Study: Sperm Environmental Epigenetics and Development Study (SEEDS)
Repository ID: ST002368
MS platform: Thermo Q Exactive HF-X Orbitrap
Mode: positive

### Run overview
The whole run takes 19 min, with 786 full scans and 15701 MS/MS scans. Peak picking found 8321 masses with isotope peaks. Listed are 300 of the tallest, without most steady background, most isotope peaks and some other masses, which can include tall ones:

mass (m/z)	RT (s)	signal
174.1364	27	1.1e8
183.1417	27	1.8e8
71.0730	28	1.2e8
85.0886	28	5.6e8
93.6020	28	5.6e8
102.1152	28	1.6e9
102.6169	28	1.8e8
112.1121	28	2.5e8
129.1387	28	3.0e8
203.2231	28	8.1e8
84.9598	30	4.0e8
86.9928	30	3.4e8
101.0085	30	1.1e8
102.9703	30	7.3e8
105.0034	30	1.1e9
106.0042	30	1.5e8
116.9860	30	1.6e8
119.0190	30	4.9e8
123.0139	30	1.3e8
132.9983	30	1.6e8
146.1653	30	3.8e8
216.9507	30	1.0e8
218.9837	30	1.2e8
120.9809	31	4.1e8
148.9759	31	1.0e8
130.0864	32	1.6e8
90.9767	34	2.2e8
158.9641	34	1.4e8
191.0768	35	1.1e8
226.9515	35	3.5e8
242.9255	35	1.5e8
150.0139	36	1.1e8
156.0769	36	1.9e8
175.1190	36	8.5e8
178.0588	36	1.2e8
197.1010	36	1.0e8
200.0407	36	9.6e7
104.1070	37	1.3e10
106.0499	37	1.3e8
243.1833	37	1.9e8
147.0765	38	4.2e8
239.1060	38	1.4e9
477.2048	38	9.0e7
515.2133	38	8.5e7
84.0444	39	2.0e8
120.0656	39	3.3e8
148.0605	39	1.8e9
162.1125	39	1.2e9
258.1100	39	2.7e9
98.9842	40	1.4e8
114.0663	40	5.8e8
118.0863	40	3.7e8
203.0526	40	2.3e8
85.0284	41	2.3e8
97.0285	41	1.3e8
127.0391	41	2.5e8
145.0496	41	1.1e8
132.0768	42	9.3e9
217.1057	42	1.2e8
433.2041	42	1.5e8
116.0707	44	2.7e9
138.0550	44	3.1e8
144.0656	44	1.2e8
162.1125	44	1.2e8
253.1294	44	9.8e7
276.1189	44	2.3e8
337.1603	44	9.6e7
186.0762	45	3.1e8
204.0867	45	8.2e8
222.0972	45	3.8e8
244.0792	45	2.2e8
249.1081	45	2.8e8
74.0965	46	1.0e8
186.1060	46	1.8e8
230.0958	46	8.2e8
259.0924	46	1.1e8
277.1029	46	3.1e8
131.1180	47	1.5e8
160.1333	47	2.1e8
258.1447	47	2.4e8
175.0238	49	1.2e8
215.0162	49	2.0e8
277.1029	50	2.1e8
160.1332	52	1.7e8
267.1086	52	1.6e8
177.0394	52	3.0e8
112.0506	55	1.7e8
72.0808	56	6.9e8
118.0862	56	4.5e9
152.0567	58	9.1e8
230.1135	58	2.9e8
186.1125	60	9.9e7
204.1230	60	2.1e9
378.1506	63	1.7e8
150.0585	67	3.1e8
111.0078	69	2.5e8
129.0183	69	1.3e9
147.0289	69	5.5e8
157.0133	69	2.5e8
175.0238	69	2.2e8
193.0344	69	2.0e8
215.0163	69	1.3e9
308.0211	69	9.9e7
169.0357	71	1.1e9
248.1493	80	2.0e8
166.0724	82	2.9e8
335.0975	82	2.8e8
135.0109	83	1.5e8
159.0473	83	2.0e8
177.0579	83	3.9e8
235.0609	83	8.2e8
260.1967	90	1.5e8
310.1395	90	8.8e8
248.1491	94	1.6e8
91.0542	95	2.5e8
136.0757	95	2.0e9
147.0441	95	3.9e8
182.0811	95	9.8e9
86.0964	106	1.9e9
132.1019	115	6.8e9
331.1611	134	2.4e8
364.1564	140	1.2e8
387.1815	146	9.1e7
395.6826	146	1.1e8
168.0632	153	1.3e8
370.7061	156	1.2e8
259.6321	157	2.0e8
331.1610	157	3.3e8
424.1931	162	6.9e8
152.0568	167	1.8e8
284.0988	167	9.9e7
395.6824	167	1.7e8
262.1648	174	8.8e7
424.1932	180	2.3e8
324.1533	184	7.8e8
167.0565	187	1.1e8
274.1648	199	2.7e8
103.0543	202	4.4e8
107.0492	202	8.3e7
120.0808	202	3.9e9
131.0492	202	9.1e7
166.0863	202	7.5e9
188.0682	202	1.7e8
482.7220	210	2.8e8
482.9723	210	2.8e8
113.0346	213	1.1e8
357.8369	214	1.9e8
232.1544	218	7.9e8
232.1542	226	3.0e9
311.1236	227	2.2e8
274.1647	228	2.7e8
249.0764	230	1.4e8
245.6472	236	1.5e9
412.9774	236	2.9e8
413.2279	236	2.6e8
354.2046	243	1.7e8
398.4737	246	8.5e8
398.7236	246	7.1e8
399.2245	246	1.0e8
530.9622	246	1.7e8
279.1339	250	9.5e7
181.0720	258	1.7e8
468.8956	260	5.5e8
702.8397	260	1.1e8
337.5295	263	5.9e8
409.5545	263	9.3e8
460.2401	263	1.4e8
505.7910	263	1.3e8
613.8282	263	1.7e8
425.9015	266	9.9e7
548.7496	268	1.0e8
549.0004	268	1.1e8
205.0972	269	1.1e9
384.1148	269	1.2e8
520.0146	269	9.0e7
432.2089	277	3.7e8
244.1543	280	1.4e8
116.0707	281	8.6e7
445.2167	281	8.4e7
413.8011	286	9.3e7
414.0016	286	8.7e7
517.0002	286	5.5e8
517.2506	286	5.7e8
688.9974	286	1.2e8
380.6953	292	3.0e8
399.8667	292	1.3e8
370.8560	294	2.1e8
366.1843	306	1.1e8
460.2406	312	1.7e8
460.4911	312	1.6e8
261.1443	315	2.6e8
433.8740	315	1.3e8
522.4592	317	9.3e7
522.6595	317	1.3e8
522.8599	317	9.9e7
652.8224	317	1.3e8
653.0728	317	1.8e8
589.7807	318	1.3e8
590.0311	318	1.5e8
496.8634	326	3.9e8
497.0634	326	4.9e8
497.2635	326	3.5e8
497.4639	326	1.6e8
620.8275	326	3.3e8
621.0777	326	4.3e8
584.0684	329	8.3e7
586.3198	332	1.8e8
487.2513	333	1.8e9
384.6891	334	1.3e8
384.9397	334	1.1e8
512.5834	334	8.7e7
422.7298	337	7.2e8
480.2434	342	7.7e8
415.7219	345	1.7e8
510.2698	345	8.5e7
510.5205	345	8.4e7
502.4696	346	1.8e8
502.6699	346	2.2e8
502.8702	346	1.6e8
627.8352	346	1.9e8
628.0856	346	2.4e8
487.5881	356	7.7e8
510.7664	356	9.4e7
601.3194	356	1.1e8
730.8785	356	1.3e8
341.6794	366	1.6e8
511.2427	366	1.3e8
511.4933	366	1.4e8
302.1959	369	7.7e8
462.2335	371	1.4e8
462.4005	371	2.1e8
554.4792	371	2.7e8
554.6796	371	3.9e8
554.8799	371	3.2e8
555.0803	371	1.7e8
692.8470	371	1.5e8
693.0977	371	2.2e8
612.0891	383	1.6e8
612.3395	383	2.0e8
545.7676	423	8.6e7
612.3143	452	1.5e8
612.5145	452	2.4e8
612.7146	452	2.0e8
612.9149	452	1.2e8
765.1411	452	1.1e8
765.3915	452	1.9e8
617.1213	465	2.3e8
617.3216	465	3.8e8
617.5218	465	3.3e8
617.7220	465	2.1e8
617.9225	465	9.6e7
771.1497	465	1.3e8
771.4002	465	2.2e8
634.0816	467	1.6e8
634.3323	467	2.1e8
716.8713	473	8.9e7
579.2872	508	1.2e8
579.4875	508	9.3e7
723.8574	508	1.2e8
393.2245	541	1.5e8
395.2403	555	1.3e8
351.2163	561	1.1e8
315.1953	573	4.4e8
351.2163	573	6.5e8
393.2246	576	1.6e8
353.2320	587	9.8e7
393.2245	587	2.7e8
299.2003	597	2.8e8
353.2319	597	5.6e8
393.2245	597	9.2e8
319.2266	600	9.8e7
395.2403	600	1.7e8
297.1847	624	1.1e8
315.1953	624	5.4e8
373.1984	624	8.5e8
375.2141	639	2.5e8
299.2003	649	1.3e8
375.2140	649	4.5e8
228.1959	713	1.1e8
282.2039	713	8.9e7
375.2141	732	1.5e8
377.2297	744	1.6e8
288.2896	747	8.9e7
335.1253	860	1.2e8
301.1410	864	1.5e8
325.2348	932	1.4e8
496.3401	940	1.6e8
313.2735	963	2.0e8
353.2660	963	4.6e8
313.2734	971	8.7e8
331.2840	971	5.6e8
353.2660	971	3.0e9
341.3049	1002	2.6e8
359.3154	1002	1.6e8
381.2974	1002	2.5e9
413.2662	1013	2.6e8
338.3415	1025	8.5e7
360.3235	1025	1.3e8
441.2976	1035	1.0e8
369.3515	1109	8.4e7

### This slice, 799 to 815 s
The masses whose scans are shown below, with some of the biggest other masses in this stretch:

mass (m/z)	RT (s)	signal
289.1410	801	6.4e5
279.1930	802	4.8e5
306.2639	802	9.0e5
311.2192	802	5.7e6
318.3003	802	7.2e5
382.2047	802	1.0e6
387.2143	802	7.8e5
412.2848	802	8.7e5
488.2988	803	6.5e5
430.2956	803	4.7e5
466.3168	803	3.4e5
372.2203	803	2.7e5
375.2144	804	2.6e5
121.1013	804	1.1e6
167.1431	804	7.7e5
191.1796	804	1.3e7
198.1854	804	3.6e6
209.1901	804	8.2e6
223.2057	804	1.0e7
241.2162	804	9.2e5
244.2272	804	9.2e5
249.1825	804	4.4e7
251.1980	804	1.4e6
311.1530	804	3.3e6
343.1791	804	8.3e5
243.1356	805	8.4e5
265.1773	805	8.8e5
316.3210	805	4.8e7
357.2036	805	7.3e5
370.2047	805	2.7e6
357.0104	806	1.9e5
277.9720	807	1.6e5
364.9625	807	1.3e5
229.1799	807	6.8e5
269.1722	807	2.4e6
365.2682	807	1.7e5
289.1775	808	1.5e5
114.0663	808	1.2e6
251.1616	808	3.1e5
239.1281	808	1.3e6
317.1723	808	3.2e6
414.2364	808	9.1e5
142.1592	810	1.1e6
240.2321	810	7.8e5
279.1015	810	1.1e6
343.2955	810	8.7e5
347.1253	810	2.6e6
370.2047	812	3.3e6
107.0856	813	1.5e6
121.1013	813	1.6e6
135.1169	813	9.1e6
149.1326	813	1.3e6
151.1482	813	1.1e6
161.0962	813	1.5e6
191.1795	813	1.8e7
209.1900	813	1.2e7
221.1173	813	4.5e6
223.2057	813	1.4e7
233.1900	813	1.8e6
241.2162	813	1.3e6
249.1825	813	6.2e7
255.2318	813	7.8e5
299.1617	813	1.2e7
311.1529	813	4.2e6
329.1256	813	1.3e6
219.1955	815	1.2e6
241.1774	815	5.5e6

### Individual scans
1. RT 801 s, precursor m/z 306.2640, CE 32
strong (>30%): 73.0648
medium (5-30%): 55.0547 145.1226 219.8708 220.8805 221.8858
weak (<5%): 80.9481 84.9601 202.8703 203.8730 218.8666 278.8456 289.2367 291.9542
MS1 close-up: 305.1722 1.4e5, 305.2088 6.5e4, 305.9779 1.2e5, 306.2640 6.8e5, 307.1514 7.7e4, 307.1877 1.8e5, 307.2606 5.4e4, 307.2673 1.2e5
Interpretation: Tentative composition C16H36NO4+. This ion alone may not settle the call. (p = 0.84).
Peak formulas, by exact mass: 145.1226: C8H17O2+ | 73.0648: C4H9O+ | 55.0547: C4H7+

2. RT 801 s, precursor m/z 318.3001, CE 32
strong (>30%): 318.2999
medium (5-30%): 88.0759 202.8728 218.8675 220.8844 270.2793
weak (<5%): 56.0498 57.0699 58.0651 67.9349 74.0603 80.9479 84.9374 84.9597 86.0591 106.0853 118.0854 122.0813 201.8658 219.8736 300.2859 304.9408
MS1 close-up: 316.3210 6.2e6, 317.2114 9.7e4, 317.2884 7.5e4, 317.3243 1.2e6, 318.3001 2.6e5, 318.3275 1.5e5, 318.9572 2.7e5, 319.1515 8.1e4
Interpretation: Ion C18H40NO3+, likely [M+H]+ of C18H39NO3; structure open. (p = 0.80) The spectrum may be mixed.
Peak formulas, by exact mass: 318.2999: C18H40NO3+ precursor | 270.2793: C17H36NO+ (loss of CH4O2) | 122.0813: C4H12NO3+ | 118.0854: C5H12NO2+ | 88.0759: C4H10NO+ | 74.0603: C3H8NO+ | 58.0651: C3H8N+ | 57.0699: C4H9+ | 56.0498: C3H6N+
Structure candidates for C18H39NO3 [M+H]+, most likely first: N,N-bis(2-hydroxyethyl)tetradecan-1-amine oxide, CCCCCCCCCCCCCC[N+]([O-])(CCO)CCO (0.43) | something else (0.57)

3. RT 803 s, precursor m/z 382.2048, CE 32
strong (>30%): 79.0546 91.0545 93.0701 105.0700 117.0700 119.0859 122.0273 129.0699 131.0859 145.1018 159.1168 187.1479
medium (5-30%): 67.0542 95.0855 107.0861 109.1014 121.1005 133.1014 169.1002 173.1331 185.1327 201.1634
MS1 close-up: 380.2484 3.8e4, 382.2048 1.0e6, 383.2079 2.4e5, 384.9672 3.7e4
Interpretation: Ion C20H32NO4S+, likely [M+H]+ of C20H31NO4S; structure open. (p = 0.78). Likely class: Carboxylic acids and derivatives.
Peak formulas, by exact mass: 201.1634: C15H21+ | 187.1479: C14H19+ | 185.1327: C14H17+ | 173.1331: C13H17+ | 159.1168: C12H15+ | 145.1018: C11H13+ | 133.1014: C10H13+ | 131.0859: C10H11+ | 129.0699: C10H9+ | 122.0273: C3H8NO2S+ | 121.1005: C9H13+ | 119.0859: C9H11+ | 117.0700: C9H9+ | 109.1014: C8H13+ | 107.0861: C8H11+ | 105.0700: C8H9+ | 95.0855: C7H11+ | 93.0701: C7H9+ | 91.0545: C7H7+ | 79.0546: C6H7+ | 67.0542: C5H7+

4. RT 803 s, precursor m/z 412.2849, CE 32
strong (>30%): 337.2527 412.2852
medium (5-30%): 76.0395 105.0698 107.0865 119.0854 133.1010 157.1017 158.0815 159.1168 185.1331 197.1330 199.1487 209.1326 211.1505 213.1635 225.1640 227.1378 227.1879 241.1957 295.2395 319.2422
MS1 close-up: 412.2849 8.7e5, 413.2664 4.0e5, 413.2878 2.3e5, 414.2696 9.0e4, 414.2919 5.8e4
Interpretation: Composition C26H38NO3+; not identified further. Possibly formed in the source. (p = 0.99).
Peak formulas, by exact mass: 412.2852: C26H38NO3+ precursor | 337.2527: C24H33O+ (loss of C2H5NO2) | 319.2422: C24H31+ (loss of C2H7NO3) | 241.1957: C18H25+ | 225.1640: C17H21+ | 213.1635: C16H21+ | 209.1326: C16H17+ | 199.1487: C15H19+ | 197.1330: C15H17+ | 185.1331: C14H17+ | 159.1168: C12H15+ | 158.0815: C7H12NO3+ | 157.1017: C12H13+ | 133.1010: C10H13+ | 119.0854: C9H11+ | 107.0865: C8H11+ | 105.0698: C8H9+ | 76.0395: C2H6NO2+

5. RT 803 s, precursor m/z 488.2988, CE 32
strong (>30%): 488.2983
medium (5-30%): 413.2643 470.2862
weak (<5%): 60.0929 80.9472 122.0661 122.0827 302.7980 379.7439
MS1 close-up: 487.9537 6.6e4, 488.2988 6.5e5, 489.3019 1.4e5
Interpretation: Composition C26H43NNaO6+; not identified further. This scan alone may not settle the call.

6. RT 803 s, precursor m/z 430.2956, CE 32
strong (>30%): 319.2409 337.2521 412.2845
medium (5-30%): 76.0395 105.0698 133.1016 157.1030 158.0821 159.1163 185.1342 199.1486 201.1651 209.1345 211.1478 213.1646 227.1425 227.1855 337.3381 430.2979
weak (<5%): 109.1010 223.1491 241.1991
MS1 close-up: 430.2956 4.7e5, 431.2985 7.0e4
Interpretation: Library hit: glycocholic acid; C26H43NO6; [M+H-2H2O]+; CC(CCC(=O)NCC(=O)O)C1CCC2C3C(O)CC4CC(O)CCC4(C)C3CC(O)C12C.
Peak formulas, by exact mass: 430.2979: C26H40NO4+ precursor | 412.2845: C26H38NO3+ (loss of H2O) | 337.2521: C24H33O+ (loss of C2H7NO3) | 227.1425: C16H19O+ | 223.1491: C17H19+ | 213.1646: C16H21+ | 211.1478: C16H19+ | 199.1486: C15H19+ | 159.1163: C12H15+ | 158.0821: C7H12NO3+ from *C(C)CCC(=O)NCC(=O)O | 133.1016: C10H13+ | 109.1010: C8H13+ | 105.0698: C8H9+ | 76.0395: C2H6NO2+

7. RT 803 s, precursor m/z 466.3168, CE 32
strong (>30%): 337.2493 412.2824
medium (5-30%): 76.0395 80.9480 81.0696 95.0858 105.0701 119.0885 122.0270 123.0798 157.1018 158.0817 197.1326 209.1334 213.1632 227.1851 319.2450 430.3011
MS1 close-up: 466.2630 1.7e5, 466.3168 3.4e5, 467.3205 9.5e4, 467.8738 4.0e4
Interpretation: Likely glycocholic acid, CC(CCC(=O)NCC(=O)O)C1CCC2C3C(O)CC4CC(O)CCC4(C)C3CC(O)C12C (C26H43NO6, [M+H]+). (p = 0.71). Likely class: Steroids and steroid derivatives.
Peak formulas, by exact mass: 412.2824: C23H40O6+• | 213.1632: C16H21+ | 209.1334: C16H17+ | 197.1326: C15H17+ | 158.0817: C7H12NO3+ from *C(C)CCC(=O)NCC(=O)O | 157.1018: C12H13+ | 123.0798: C8H11O+ | 105.0701: C8H9+ | 95.0858: C7H11+ | 81.0696: C6H9+ | 76.0395: C2H6NO2+
Structure candidates for C26H43NO6 [M+H]+, most likely first: glycocholic acid, CC(CCC(=O)NCC(=O)O)C1CCC2C3C(O)CC4CC(O)CCC4(C)C3CC(O)C12C (0.71) | CC(CCC(=O)NCC(=O)O)C1CCC2C3(O)CCC4CC(O)CCC4(C)C3CC(O)C12C (0.06) | something else (0.23)

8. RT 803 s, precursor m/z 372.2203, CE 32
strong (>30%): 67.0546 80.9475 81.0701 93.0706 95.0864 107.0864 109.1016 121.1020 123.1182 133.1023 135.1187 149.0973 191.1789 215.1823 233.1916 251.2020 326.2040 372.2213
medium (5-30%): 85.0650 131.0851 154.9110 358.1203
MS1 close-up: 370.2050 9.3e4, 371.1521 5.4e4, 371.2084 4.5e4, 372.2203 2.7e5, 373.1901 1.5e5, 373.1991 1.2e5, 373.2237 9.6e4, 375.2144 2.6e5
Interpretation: Small ions: 131.0851 C10H11+, 109.1016 C8H13+, 93.0706 C7H9+, 85.0650 C5H9O+, 81.0701 C6H9+, 67.0546 C5H7+. No formula scored well. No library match.

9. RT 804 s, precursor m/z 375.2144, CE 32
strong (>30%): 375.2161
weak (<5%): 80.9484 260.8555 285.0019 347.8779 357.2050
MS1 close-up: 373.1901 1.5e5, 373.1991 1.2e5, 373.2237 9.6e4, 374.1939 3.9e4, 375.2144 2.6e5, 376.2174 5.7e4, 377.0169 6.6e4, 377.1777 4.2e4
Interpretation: Ion C20H32NaO5+, likely [M+Na]+ of C20H32O5; structure open.

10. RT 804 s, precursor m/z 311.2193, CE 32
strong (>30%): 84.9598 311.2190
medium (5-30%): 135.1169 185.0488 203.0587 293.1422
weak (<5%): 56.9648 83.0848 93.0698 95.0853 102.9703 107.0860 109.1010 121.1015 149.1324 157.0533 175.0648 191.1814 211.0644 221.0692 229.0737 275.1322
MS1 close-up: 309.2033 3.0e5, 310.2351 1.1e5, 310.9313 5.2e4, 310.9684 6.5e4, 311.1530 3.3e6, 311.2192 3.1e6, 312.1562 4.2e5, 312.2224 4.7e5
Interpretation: Small ions: 107.0860 C8H11+. No formula scored well. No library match. The spectrum may be mixed.

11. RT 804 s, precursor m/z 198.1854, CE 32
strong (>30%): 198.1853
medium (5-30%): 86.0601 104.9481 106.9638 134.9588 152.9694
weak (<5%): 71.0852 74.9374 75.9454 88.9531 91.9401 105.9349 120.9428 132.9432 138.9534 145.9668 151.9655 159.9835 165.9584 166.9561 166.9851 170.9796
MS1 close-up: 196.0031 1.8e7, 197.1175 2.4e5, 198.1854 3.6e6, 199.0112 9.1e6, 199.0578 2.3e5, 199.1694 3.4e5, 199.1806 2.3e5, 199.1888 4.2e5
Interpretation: Reads as inorganic or metal-containing ion. (p = 0.80)

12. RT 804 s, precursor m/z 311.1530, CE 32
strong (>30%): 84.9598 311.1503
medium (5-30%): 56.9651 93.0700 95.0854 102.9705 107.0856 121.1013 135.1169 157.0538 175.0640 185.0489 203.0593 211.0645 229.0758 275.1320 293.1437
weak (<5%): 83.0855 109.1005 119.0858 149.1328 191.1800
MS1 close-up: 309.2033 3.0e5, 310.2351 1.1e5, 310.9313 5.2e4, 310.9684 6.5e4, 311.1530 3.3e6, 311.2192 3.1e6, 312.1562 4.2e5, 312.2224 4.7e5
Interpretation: Neutral losses: H2O to 293.1437, 2 H2O to 275.1320. Small ions: 135.1169 C10H15+, 121.1013 C9H13+, 107.0856 C8H11+, 95.0854 C7H11+, 93.0700 C7H9+. No formula scored well. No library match.

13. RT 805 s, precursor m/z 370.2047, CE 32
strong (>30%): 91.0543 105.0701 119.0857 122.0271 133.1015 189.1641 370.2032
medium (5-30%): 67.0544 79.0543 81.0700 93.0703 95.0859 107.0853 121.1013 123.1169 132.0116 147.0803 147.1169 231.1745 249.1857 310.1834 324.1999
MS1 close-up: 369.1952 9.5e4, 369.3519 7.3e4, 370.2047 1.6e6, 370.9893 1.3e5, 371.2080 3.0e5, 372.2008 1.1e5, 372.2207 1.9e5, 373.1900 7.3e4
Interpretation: Ion C19H32NO4S+, likely [M+H]+ of C19H31NO4S; structure open. (p = 0.92).
Peak formulas, by exact mass: 370.2032: C19H32NO4S+ precursor | 324.1999: C18H30NO2S+ (loss of CH2O2) | 310.1834: C17H28NO2S+ (loss of C2H4O2) | 249.1857: C16H25O2+ | 231.1745: C16H23O+ | 189.1641: C14H21+ | 147.1169: C11H15+ | 147.0803: C10H11O+ | 133.1015: C10H13+ | 132.0116: C4H6NO2S+ | 123.1169: C9H15+ | 122.0271: C3H8NO2S+ | 121.1013: C9H13+ | 119.0857: C9H11+ | 107.0853: C8H11+ | 105.0701: C8H9+ | 95.0859: C7H11+ | 93.0703: C7H9+ | 91.0543: C7H7+ | 81.0700: C6H9+ | 79.0543: C6H7+ | 67.0544: C5H7+
Structure candidates for C19H31NO4S [M+H]+, most likely first: CCCCCCCC=CC=CC=CC(CC(=O)O)SCC(N)C(=O)O (in silico) (0.14) | something else (0.86)

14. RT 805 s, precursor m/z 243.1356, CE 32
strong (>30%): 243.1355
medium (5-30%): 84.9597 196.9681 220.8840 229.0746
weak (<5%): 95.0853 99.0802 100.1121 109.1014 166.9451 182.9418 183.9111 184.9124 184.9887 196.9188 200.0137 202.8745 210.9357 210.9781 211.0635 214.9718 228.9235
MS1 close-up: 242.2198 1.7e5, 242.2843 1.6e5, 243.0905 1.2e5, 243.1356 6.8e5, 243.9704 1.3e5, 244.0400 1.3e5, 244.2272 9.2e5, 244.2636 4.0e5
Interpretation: Small ions: 109.1014 C8H13+, 100.1121 C6H14N+, 99.0802 C6H11O+, 95.0853 C7H11+. No formula scored well. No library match.

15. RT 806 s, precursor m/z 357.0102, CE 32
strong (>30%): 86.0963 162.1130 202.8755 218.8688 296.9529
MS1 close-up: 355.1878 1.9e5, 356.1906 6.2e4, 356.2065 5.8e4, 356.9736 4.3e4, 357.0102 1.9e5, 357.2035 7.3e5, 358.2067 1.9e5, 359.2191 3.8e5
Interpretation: Reads as inorganic or metal-containing ion. This scan alone may not settle the call. (p = 0.78) The spectrum may be mixed.

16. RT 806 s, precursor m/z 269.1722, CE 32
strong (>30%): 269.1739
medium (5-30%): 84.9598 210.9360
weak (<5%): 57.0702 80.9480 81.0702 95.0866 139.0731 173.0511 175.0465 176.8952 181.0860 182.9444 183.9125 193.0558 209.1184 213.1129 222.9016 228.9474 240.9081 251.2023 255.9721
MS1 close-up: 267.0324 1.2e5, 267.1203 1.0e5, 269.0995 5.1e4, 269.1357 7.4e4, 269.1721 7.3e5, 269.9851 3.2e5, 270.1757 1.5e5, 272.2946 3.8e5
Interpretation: Small ions: 57.0702 C4H9+. No formula scored well. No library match.

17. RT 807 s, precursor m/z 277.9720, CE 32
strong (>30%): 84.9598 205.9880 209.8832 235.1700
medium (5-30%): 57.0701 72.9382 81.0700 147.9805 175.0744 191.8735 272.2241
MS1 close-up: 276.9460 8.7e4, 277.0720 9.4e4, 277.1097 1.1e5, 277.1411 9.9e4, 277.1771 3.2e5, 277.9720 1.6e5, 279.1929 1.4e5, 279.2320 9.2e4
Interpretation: Reads as inorganic or metal-containing ion. This scan alone may not settle the call. (p = 0.78)

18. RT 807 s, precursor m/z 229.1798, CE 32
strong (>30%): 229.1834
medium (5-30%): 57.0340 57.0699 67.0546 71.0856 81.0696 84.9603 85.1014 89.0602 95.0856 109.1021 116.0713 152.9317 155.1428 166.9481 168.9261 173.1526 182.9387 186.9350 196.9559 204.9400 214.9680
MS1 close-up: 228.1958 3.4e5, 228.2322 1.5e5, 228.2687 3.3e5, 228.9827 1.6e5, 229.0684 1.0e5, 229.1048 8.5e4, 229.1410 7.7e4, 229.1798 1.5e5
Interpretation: Small ions: 155.1428 C10H19O+, 95.0856 C7H11+, 89.0602 C4H9O2+, 85.1014 C6H13+, 81.0696 C6H9+, 71.0856 C5H11+, 67.0546 C5H7+, 57.0699 C4H9+, 57.0340 C3H5O+. No formula scored well. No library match. The spectrum may be mixed.

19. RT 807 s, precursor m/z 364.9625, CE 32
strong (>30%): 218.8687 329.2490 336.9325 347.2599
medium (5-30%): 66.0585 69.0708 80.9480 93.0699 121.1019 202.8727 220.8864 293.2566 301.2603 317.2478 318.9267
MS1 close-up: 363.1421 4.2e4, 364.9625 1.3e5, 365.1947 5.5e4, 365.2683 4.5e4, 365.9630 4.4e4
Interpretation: Reads as inorganic or metal-containing ion. (p = 0.80)

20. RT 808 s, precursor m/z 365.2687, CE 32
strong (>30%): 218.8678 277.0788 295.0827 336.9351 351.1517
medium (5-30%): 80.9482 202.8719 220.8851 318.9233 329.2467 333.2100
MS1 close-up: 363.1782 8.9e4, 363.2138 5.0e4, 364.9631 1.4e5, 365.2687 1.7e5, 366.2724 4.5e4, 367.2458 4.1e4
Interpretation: Composition C22H37O4+; not identified further. This scan alone may not settle the call. Some main peaks are unassigned, so the spectrum may be mixed.

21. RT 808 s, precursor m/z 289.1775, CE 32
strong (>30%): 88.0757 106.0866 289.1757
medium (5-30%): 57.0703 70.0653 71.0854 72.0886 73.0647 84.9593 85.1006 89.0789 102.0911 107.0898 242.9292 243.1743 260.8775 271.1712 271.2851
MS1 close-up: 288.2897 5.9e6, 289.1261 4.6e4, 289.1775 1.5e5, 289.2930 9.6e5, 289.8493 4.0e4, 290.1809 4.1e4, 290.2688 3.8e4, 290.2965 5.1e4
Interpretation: Small ions: 106.0866 C4H12NO2+, 102.0911 C5H12NO+, 88.0757 C4H10NO+, 85.1006 C6H13+, 73.0647 C4H9O+, 71.0854 C5H11+, 70.0653 C4H8N+, 57.0703 C4H9+. No formula scored well. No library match. The spectrum may be mixed.

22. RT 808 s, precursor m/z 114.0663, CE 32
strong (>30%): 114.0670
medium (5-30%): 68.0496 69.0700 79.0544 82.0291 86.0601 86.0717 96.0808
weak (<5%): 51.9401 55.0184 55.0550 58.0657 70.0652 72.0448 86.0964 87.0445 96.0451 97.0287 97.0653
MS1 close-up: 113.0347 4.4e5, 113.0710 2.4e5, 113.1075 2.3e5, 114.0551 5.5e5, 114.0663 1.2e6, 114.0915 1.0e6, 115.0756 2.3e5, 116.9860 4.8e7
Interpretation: Composition C4H8N3O+; not identified further. The spectrum may be mixed.

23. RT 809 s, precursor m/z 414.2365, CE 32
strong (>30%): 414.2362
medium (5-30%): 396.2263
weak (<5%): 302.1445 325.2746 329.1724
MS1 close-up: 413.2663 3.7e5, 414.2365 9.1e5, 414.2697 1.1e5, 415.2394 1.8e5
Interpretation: Ion C21H33N3NaO4+, likely [M+Na]+ of C21H33N3O4; structure open. This ion alone may not settle the call. (p = 0.70).
Peak formulas, by exact mass: 414.2362: C21H33N3NaO4+ precursor | 396.2263: C21H31N3NaO3+ (loss of H2O) | 329.1724: C18H26NaO4+ (loss of C3H7N3)

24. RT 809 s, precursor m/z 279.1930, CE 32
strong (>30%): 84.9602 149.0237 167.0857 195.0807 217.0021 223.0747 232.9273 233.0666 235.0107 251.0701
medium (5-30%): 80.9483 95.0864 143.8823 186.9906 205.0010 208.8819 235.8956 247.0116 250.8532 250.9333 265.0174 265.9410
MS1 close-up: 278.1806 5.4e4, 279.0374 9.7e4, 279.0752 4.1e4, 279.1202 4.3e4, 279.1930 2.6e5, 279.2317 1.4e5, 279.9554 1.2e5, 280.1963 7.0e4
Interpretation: No formula scored well. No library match. The spectrum may be mixed.

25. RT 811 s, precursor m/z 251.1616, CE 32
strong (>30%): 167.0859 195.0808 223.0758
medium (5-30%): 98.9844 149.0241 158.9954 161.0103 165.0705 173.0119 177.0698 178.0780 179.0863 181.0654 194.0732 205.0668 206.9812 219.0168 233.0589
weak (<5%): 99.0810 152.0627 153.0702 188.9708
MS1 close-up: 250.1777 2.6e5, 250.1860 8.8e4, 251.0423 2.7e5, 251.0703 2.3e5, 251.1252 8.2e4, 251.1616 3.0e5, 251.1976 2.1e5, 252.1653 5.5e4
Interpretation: Composition C13H24NaO3+; not identified further. This ion alone may not settle the call. Some main peaks are unassigned, so the spectrum may be mixed. The spectrum may be mixed.

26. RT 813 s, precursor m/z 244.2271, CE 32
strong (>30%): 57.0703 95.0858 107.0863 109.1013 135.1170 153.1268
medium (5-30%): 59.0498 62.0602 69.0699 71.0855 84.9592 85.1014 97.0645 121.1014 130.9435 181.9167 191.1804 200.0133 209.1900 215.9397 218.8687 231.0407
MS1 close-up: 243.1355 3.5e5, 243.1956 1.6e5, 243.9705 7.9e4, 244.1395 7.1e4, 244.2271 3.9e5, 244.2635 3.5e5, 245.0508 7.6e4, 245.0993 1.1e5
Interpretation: Tentative composition C14H30NO2+. (p = 0.74) The spectrum may be mixed.
Peak formulas, by exact mass: 209.1900: C14H25O+ (loss of H2O + NH3) | 191.1804: C14H23+ (loss of 2 H2O + NH3) | 121.1014: C9H13+ | 109.1013: C8H13+ | 107.0863: C8H11+ | 97.0645: C6H9O+ | 95.0858: C7H11+ | 85.1014: C6H13+ | 71.0855: C5H11+ | 69.0699: C5H9+ | 59.0498: C3H7O+ | 57.0703: C4H9+

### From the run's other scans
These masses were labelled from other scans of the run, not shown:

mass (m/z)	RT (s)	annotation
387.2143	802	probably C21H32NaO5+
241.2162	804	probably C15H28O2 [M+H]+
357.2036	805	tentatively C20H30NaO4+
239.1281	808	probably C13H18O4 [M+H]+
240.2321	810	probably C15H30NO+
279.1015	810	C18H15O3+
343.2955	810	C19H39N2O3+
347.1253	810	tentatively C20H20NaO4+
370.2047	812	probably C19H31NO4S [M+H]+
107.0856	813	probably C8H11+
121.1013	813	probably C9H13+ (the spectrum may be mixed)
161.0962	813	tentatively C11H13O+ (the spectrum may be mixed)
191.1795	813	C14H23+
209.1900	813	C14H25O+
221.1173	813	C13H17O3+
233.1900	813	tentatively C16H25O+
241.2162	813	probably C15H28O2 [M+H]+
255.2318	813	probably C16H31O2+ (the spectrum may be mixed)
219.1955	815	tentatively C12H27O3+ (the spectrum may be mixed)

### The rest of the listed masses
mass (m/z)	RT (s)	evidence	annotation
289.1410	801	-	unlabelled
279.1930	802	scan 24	unlabelled
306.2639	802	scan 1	tentatively C16H36NO4+
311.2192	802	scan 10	unlabelled
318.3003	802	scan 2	probably C18H39NO3 [M+H]+ (the spectrum may be mixed)
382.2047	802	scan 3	probably C20H31NO4S [M+H]+
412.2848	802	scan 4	C26H38NO3+
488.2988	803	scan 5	probably C26H43NNaO6+
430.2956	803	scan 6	putatively glycocholic acid, C26H43NO6 [M+H-2H2O]+
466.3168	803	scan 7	likely glycocholic acid, C26H43NO6 [M+H]+
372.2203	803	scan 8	unlabelled
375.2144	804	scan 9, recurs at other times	probably C20H32O5 [M+Na]+ (perhaps background, or a peak's tail)
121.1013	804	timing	probably an in-source fragment of the molecule that gives 370.2047 (C19H31NO4S)
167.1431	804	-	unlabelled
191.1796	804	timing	probably [M+H-2H2O]+ of the molecule that gives 244.2272 (tentatively C14H26O2)
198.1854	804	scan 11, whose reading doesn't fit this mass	unlabelled
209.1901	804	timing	probably [M+H-H2O]+ of the molecule that gives 244.2272 (tentatively C14H26O2)
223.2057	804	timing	probably [M+H-H2O]+ of the molecule that gives 241.2162 (C15H28O2)
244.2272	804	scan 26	tentatively C14H30NO2+ (the spectrum may be mixed), which with 249.1825, 209.1901 and 191.1796 fits [M+NH4]+ of C14H26O2
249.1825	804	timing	probably [M+Na]+ of the molecule that gives 244.2272 (tentatively C14H26O2)
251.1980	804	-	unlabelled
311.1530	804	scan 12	unlabelled
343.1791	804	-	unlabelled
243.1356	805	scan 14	unlabelled
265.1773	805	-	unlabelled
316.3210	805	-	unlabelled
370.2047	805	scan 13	probably C19H31NO4S [M+H]+
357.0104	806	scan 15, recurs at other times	probably an inorganic or metal-containing ion (perhaps background, or a peak's tail)
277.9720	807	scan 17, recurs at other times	probably an inorganic or metal-containing ion (perhaps background, or a peak's tail)
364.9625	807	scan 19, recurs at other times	probably an inorganic or metal-containing ion (perhaps background, or a peak's tail)
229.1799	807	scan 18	unlabelled
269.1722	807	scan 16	unlabelled
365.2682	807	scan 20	probably C22H37O4+ (the spectrum may be mixed)
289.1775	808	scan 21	unlabelled
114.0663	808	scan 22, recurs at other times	probably C4H8N3O+ (the spectrum may be mixed) (perhaps background, or a peak's tail)
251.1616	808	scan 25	probably C13H24NaO3+ (the spectrum may be mixed)
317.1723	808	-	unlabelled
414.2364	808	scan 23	probably C21H33N3O4 [M+Na]+
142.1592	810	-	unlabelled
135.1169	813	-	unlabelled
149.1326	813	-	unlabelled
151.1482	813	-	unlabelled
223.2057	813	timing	probably [M+H-H2O]+ of the molecule that gives 241.2162 (C15H28O2)
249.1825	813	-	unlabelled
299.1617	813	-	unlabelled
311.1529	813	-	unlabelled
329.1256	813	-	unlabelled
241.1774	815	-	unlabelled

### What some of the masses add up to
- At 804 s, 2 masses probably come from one molecule, C15H28O2: 241.2162 [M+H]+ and 223.2057 [M+H-H2O]+.
- At 804 s, 4 masses probably come from one molecule, C14H26O2: 244.2272 [M+NH4]+, 249.1825 [M+Na]+, 209.1901 [M+H-H2O]+ and 191.1796 [M+H-2H2O]+.
- At 805 s, 2 masses probably come from one molecule, C19H31NO4S: 370.2047 [M+H]+ and 121.1013 fragment.
- At 813 s, 2 masses probably come from one molecule, C15H28O2: 241.2162 [M+H]+ and 223.2057 [M+H-H2O]+.